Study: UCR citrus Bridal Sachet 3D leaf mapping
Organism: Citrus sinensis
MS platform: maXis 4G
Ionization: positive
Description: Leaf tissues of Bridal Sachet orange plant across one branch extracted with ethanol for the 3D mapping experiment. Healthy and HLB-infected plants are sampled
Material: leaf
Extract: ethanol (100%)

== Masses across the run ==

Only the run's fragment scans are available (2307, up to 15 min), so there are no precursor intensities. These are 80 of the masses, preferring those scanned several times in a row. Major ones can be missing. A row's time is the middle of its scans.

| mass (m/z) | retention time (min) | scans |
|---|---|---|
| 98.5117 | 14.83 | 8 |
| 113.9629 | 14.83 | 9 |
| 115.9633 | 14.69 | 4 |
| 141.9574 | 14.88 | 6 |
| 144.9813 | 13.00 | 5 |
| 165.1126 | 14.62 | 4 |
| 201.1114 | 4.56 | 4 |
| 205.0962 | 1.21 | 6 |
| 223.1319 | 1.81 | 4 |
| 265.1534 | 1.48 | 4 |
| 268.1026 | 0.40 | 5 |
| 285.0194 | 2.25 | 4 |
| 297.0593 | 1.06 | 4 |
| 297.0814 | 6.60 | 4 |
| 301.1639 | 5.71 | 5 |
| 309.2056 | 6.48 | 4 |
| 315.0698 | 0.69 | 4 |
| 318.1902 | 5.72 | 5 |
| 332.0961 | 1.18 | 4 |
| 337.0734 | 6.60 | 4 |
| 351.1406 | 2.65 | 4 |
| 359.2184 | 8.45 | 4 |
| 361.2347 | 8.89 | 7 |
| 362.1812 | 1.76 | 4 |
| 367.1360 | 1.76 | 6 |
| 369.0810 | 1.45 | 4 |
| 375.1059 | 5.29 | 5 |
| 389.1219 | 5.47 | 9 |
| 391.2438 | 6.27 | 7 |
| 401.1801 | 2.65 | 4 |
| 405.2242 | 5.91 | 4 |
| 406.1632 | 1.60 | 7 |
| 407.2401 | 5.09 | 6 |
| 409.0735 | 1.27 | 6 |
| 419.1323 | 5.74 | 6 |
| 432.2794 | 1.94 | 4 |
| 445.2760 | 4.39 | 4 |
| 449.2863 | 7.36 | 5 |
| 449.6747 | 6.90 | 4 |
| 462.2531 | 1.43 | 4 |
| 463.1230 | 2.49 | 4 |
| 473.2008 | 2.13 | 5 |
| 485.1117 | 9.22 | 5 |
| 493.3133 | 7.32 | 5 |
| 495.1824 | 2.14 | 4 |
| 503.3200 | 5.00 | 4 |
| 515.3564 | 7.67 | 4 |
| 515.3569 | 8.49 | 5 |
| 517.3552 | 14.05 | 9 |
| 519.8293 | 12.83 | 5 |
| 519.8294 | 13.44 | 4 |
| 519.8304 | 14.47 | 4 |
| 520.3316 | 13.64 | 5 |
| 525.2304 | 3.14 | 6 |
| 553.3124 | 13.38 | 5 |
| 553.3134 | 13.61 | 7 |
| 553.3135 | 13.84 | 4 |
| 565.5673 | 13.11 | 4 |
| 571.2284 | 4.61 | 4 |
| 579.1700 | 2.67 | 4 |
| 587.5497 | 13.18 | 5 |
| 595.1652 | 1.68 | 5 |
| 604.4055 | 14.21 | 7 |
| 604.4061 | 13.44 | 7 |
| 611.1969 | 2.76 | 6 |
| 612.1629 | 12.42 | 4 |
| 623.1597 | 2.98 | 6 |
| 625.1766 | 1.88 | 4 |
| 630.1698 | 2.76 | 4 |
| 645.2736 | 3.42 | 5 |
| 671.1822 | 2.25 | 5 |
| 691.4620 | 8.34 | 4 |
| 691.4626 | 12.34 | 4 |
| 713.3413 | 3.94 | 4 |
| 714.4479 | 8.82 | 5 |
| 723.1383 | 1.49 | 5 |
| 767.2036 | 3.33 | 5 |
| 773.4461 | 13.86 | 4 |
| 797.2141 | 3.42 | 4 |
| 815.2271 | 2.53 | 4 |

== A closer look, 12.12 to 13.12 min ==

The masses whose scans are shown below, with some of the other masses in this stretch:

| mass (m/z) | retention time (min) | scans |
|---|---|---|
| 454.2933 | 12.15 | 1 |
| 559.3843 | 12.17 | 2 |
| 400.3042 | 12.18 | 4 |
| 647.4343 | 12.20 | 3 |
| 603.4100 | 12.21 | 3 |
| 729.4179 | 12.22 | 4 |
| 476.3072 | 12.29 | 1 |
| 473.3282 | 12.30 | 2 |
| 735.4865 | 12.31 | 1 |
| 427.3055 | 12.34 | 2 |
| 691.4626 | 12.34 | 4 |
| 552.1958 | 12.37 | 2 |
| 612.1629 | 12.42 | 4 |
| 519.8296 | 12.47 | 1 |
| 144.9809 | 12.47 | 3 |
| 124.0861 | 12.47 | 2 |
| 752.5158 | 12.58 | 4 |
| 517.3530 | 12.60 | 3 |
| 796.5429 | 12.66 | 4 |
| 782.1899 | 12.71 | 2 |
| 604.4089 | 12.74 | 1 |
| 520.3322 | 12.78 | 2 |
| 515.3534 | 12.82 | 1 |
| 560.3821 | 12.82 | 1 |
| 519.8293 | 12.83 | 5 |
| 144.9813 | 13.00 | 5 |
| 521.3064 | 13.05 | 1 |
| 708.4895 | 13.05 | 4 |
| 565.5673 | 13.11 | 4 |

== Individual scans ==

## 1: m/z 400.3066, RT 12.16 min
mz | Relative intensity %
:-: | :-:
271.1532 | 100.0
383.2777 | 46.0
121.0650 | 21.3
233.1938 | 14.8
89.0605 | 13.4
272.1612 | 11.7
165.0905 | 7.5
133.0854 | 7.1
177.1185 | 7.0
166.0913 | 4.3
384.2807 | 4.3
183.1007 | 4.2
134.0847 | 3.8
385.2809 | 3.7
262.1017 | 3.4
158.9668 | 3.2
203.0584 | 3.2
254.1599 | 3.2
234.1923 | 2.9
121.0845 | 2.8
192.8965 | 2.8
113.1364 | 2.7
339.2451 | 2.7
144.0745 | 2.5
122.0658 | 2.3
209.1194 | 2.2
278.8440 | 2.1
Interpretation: Tentatively Triton X-45(n=4), CC(C)(C)CC(C)(C)c1ccc(OCCOCCOCCOCCO)cc1 (C22H38O5, [M+NH4]+). Class: Benzene and substituted derivatives.
Peaks:
- 121.0650 = C8H9O+
- 165.0905 = C10H13O2+
- 183.1007 = C10H15O3+
- 271.1532 = C14H23O5+
- 383.2777 = C22H39O5+ (NH3 lost)
Ranked candidates for C22H38O5 [M+NH4]+:
- Triton X-45(n=4), CC(C)(C)CC(C)(C)c1ccc(OCCOCCOCCOCCO)cc1, p=0.66
- CCCCCC(C)(C)c1ccc(OCCOCCOCCOCCO)cc1, p=0.03
- something else, p=0.31

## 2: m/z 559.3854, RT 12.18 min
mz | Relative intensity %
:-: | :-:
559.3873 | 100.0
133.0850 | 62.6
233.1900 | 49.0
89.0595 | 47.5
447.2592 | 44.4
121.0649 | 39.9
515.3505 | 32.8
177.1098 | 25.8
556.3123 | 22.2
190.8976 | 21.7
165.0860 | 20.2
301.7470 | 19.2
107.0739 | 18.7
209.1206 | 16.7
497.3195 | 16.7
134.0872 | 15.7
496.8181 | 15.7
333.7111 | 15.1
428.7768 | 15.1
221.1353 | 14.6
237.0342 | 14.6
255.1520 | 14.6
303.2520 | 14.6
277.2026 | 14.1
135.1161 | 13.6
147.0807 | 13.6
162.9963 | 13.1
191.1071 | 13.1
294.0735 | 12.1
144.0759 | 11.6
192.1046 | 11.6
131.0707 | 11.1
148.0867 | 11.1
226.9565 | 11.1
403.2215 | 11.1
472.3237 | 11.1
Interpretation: Best ion formula, uncertain: C30H55O9+. A better scan would help confirm this.

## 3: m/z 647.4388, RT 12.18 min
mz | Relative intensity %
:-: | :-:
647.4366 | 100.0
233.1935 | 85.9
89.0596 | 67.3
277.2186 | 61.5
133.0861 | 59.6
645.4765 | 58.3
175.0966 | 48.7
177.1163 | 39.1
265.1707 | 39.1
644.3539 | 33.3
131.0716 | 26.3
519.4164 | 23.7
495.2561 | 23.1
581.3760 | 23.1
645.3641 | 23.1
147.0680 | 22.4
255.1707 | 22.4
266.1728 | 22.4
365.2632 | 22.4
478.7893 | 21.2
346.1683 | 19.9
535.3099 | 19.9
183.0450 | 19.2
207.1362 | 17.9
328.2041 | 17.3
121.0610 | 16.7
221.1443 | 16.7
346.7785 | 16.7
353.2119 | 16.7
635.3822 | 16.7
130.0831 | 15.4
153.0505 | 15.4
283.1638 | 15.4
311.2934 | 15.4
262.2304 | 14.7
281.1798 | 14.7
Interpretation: Best ion formula, uncertain: C34H63O11+. A better scan would help confirm this.

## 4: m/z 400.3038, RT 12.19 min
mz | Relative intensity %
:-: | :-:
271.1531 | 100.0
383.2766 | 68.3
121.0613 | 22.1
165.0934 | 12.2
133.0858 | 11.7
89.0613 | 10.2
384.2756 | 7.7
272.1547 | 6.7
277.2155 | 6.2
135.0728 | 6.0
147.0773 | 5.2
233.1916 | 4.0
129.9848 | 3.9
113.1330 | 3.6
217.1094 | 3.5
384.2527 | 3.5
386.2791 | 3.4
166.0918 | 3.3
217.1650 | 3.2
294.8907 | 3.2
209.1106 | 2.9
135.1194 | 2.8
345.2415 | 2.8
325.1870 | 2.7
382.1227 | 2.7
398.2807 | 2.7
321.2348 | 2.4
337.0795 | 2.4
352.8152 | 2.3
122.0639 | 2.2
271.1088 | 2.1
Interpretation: Tentatively Triton X-45(n=4), CC(C)(C)CC(C)(C)c1ccc(OCCOCCOCCOCCO)cc1 (C22H38O5, [M+NH4]+). Class: Benzene and substituted derivatives. A better scan would help confirm this.
Peaks:
- 271.1531 = C14H23O5+
- 383.2766 = C22H39O5+ (NH3 lost)
- 384.2756 = C21H38NO5+ (CH4 lost)
Ranked candidates for C22H38O5 [M+NH4]+:
- Triton X-45(n=4), CC(C)(C)CC(C)(C)c1ccc(OCCOCCOCCOCCO)cc1, p=0.65
- something else, p=0.35

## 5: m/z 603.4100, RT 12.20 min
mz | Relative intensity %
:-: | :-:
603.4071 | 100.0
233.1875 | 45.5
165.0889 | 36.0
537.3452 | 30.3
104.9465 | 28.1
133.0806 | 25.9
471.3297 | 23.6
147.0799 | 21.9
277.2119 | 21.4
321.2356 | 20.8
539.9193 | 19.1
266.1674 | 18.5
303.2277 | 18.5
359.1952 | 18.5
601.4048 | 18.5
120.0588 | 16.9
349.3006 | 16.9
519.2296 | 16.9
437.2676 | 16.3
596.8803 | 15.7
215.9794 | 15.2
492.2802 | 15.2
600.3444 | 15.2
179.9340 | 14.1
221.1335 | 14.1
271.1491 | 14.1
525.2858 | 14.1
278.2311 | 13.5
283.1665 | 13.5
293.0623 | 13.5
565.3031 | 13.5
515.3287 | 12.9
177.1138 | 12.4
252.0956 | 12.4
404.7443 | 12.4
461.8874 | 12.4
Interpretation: Best ion formula, uncertain: C32H59O10+. Much of the strong signal is not assigned to this ion.

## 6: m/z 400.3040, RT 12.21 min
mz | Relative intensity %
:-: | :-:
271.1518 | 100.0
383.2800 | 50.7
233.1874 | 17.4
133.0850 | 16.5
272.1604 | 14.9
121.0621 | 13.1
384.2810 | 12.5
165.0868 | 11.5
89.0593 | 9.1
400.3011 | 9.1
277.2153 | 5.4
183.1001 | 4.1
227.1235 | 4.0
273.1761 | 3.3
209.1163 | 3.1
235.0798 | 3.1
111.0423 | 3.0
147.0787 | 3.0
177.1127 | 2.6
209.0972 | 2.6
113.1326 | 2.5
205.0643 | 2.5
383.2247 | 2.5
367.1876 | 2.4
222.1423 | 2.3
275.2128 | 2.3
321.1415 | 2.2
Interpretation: Tentatively Triton X-45(n=4), CC(C)(C)CC(C)(C)c1ccc(OCCOCCOCCOCCO)cc1 (C22H38O5, [M+NH4]+). Class: Benzene and substituted derivatives.
Peaks:
- 183.1001 = C10H15O3+
- 271.1518 = C14H23O5+
- 383.2800 = C22H39O5+ (NH3 lost)
- 400.3011 = C22H42NO5+ precursor
Ranked candidates for C22H38O5 [M+NH4]+:
- Triton X-45(n=4), CC(C)(C)CC(C)(C)c1ccc(OCCOCCOCCOCCO)cc1, p=0.67
- CCCCCC(C)(C)c1ccc(OCCOCCOCCOCCO)cc1, p=0.03
- something else, p=0.30

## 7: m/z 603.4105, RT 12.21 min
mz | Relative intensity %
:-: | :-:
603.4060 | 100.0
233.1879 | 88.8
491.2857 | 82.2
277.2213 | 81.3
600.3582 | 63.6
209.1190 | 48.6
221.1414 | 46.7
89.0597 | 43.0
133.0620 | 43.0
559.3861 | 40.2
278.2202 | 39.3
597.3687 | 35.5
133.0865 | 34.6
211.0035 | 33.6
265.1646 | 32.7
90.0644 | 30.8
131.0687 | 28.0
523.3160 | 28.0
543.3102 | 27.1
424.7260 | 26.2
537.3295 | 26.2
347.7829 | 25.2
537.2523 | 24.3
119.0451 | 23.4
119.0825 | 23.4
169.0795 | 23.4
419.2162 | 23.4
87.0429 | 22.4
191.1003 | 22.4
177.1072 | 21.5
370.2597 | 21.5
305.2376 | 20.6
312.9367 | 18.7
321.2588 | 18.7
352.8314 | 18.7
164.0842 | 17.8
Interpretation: Best ion formula, uncertain: C32H59O10+. Much of the strong signal is not assigned to this ion.

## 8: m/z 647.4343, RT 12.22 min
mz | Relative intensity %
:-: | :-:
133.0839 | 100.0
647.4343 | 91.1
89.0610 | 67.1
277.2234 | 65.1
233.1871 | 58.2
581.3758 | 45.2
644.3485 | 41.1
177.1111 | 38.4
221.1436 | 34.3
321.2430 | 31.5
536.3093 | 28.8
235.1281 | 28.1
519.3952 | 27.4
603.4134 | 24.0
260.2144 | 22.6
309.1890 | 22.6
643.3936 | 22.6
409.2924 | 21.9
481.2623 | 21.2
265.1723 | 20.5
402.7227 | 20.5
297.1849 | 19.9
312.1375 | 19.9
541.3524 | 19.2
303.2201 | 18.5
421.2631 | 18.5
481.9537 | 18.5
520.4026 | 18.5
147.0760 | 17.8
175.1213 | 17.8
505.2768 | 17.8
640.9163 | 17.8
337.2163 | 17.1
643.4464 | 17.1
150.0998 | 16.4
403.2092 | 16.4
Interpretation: Best ion formula, uncertain: C34H63O11+. A better scan would help confirm this.

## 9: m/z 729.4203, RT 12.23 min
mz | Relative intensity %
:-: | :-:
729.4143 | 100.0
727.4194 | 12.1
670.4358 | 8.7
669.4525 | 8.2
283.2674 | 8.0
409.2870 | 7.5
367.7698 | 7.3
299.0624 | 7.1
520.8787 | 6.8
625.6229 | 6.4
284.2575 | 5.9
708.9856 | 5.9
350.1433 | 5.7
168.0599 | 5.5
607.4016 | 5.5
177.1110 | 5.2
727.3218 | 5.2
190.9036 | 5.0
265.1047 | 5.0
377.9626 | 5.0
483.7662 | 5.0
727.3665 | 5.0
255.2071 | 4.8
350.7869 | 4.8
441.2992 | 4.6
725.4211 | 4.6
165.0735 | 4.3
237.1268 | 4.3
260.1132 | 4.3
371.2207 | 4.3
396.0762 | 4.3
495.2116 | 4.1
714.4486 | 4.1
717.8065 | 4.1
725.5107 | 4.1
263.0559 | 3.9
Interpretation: Best ion formula, uncertain: C36H66KO12+. Another ion of the same compound would help confirm this.

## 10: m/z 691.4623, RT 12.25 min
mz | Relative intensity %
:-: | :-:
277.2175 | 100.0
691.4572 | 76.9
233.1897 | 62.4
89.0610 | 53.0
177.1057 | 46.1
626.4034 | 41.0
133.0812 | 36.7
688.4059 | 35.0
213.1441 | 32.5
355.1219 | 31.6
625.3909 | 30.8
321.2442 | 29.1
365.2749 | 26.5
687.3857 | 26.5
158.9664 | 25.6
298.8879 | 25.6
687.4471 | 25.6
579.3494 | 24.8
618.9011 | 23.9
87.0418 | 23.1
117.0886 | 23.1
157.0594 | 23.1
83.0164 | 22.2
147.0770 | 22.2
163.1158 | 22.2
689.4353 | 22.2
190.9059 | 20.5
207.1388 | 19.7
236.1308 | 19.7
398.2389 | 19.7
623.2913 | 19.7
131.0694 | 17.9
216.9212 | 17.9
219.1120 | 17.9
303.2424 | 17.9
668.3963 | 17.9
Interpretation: Best ion formula, uncertain: C36H67O12+. Much of the strong signal is not assigned to this ion.

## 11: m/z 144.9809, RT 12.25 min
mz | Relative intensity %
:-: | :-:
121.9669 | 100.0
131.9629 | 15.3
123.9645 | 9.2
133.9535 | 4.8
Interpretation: Reads as inorganic or metal-containing ion.

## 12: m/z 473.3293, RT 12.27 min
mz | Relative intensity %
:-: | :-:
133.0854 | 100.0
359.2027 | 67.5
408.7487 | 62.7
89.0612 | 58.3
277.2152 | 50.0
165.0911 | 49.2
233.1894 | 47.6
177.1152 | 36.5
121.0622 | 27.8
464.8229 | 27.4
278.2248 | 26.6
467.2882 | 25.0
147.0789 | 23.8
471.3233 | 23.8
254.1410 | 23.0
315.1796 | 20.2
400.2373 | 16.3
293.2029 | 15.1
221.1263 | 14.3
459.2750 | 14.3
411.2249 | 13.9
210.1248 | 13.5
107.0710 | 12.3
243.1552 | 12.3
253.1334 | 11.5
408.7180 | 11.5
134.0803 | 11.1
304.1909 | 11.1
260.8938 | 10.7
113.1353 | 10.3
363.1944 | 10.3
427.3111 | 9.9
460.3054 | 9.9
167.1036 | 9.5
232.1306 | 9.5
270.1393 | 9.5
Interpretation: Best ion formula, uncertain: C29H45O5+. A better scan would help confirm this. Much of the strong signal is not assigned to this ion.

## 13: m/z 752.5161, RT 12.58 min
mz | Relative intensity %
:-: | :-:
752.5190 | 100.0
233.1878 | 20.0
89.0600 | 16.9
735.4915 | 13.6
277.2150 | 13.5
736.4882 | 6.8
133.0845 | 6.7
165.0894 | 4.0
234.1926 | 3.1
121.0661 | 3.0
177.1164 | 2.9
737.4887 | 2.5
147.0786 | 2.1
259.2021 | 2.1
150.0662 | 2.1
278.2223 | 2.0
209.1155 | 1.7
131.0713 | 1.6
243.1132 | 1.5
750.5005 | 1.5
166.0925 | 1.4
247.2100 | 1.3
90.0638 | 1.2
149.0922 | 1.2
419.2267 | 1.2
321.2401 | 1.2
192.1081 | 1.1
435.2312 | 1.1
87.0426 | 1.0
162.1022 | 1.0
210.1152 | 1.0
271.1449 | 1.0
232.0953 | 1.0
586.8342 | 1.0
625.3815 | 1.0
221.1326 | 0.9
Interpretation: Ion formula C38H74NO13+; adduct and structure open.
Peaks:
- 87.0426 = C4H7O2+
- 89.0600 = C4H9O2+
- 131.0713 = C6H11O3+
- 133.0845 = C6H13O3+
- 147.0786 = C10H11O+
- 165.0894 = C10H13O2+
- 209.1155 = C12H17O3+
- 221.1326 = C17H17+
- 232.0953 = C13H14NO3+
- 233.1878 = C16H25O+
- 259.2021 = C18H27O+
- 271.1449 = C21H19+
- 277.2150 = C18H29O2+
- 321.2401 = C20H33O3+
- 419.2267 = C20H35O9+
- 625.3815 = C30H57O13+
- 735.4915 = C38H71O13+ (NH3 lost)
- 736.4882 = C37H70NO13+ (CH4 lost)
- 752.5190 = C38H74NO13+ precursor

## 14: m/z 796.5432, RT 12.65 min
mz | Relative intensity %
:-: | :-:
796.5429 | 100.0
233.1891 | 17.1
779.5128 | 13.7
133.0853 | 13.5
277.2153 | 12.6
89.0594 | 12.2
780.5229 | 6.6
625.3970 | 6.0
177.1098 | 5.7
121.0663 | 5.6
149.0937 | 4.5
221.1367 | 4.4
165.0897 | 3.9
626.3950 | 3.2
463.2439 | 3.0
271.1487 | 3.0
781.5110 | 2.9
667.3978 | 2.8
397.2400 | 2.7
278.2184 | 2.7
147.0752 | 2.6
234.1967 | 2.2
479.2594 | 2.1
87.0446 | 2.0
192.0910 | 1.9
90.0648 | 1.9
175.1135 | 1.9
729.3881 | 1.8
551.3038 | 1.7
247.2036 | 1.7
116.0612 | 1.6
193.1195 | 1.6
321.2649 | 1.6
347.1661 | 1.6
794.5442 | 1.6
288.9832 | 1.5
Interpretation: Ion formula C40H78NO14+; adduct and structure open.
Peaks:
- 87.0446 = C4H7O2+
- 89.0594 = C4H9O2+
- 133.0853 = C6H13O3+
- 165.0897 = C10H13O2+
- 177.1098 = C8H17O4+
- 221.1367 = C10H21O5+
- 233.1891 = C16H25O+
- 247.2036 = C17H27O+
- 271.1487 = C21H19+
- 277.2153 = C18H29O2+
- 288.9832 = C9H5O11+
- 397.2400 = C18H37O9+
- 551.3038 = C26H47O12+
- 779.5128 = C40H75O14+ (NH3 lost)
- 796.5429 = C40H78NO14+ precursor

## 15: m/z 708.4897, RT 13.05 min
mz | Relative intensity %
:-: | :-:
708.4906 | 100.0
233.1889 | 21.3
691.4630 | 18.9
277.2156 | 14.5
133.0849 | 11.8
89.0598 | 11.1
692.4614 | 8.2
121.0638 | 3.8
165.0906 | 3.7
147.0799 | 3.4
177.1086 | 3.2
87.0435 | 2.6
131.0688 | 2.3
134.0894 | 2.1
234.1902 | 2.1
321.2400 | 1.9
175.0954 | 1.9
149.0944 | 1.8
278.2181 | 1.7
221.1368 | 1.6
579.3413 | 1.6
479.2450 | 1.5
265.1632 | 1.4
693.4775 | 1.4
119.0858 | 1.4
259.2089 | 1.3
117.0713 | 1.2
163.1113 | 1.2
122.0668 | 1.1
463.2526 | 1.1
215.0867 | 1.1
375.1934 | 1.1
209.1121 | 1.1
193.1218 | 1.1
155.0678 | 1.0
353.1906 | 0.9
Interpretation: Ion formula C36H70NO12+; adduct and structure open.
Peaks:
- 87.0435 = C4H7O2+
- 89.0598 = C4H9O2+
- 119.0858 = C9H11+
- 121.0638 = C8H9O+
- 131.0688 = C6H11O3+
- 133.0849 = C6H13O3+
- 147.0799 = C10H11O+
- 149.0944 = C10H13O+
- 163.1113 = C11H15O+
- 165.0906 = C10H13O2+
- 175.0954 = C8H15O4+
- 193.1218 = C12H17O2+
- 215.0867 = C17H11+
- 221.1368 = C10H21O5+
- 233.1889 = C16H25O+
- 265.1632 = C12H25O6+
- 277.2156 = C18H29O2+
- 321.2400 = C20H33O3+
- 375.1934 = C25H27O3+
- 463.2526 = C22H39O10+
- 479.2450 = C22H39O11+
- 691.4630 = C36H67O12+ (NH3 lost)
- 692.4614 = C35H66NO12+ (CH4 lost)
- 708.4906 = C36H70NO12+ precursor

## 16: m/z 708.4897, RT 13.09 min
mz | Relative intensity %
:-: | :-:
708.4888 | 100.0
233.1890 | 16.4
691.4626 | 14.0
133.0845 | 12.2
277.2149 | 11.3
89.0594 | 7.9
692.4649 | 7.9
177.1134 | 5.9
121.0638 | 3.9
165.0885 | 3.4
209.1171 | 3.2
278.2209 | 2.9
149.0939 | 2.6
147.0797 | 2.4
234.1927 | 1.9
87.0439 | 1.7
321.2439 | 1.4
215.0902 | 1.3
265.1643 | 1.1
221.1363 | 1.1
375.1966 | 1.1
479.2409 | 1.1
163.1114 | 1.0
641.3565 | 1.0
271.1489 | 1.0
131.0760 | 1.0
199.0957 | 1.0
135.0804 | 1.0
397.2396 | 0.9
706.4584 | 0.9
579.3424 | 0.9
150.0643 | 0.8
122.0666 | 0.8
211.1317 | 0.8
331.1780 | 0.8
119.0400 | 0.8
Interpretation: Ion formula C36H70NO12+; adduct and structure open.
Peaks:
- 87.0439 = C4H7O2+
- 89.0594 = C4H9O2+
- 121.0638 = C8H9O+
- 133.0845 = C6H13O3+
- 135.0804 = C9H11O+
- 147.0797 = C10H11O+
- 163.1114 = C11H15O+
- 199.0957 = C10H15O4+
- 209.1171 = C12H17O3+
- 211.1317 = C12H19O3+
- 215.0902 = C10H15O5+
- 221.1363 = C10H21O5+
- 233.1890 = C16H25O+
- 265.1643 = C12H25O6+
- 271.1489 = C21H19+
- 277.2149 = C18H29O2+
- 397.2396 = C18H37O9+
- 691.4626 = C36H67O12+ (NH3 lost)
- 708.4888 = C36H70NO12+ precursor

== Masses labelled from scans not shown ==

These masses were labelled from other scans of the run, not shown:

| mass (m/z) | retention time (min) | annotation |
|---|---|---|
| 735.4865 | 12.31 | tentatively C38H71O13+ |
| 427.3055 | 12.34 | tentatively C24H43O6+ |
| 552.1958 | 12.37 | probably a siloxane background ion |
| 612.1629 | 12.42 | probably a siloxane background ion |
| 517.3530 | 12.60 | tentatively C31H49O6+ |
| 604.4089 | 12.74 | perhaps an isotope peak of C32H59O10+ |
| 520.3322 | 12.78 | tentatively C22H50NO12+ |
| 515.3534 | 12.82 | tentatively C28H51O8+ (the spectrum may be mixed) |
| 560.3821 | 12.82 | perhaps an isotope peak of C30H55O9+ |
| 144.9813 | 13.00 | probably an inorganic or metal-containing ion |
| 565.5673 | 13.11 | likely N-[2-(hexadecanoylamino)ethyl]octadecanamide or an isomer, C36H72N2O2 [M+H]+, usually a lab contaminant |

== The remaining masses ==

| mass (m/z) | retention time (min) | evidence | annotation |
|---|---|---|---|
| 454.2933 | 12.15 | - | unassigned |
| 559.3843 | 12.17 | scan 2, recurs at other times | tentatively C30H55O9+ (perhaps background, or a peak's tail) |
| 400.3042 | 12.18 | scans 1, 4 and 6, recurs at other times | tentatively Triton X-45(n=4), C22H38O5 [M+NH4]+, usually a lab contaminant (perhaps background, or a peak's tail) |
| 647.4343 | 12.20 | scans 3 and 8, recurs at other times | tentatively C34H63O11+ (perhaps background, or a peak's tail) |
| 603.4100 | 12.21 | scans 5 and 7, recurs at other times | tentatively C32H59O10+ (the spectrum may be mixed) (perhaps background, or a peak's tail) |
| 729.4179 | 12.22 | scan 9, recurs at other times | tentatively C36H66KO12+ (perhaps background, or a peak's tail) |
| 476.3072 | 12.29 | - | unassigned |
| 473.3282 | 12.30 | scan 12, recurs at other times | tentatively C29H45O5+ (the spectrum may be mixed) (perhaps background, or a peak's tail) |
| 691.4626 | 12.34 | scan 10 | tentatively C36H67O12+ (the spectrum may be mixed) |
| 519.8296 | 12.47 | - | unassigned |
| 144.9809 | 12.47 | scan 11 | probably an inorganic or metal-containing ion |
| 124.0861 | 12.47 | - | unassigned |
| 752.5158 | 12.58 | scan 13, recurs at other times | C38H74NO13+ (perhaps background, or a peak's tail) |
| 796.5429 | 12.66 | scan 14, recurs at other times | C40H78NO14+ (perhaps background, or a peak's tail) |
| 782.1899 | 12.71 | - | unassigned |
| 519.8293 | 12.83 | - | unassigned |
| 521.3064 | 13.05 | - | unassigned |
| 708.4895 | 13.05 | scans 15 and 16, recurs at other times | C36H70NO12+ (perhaps background, or a peak's tail) |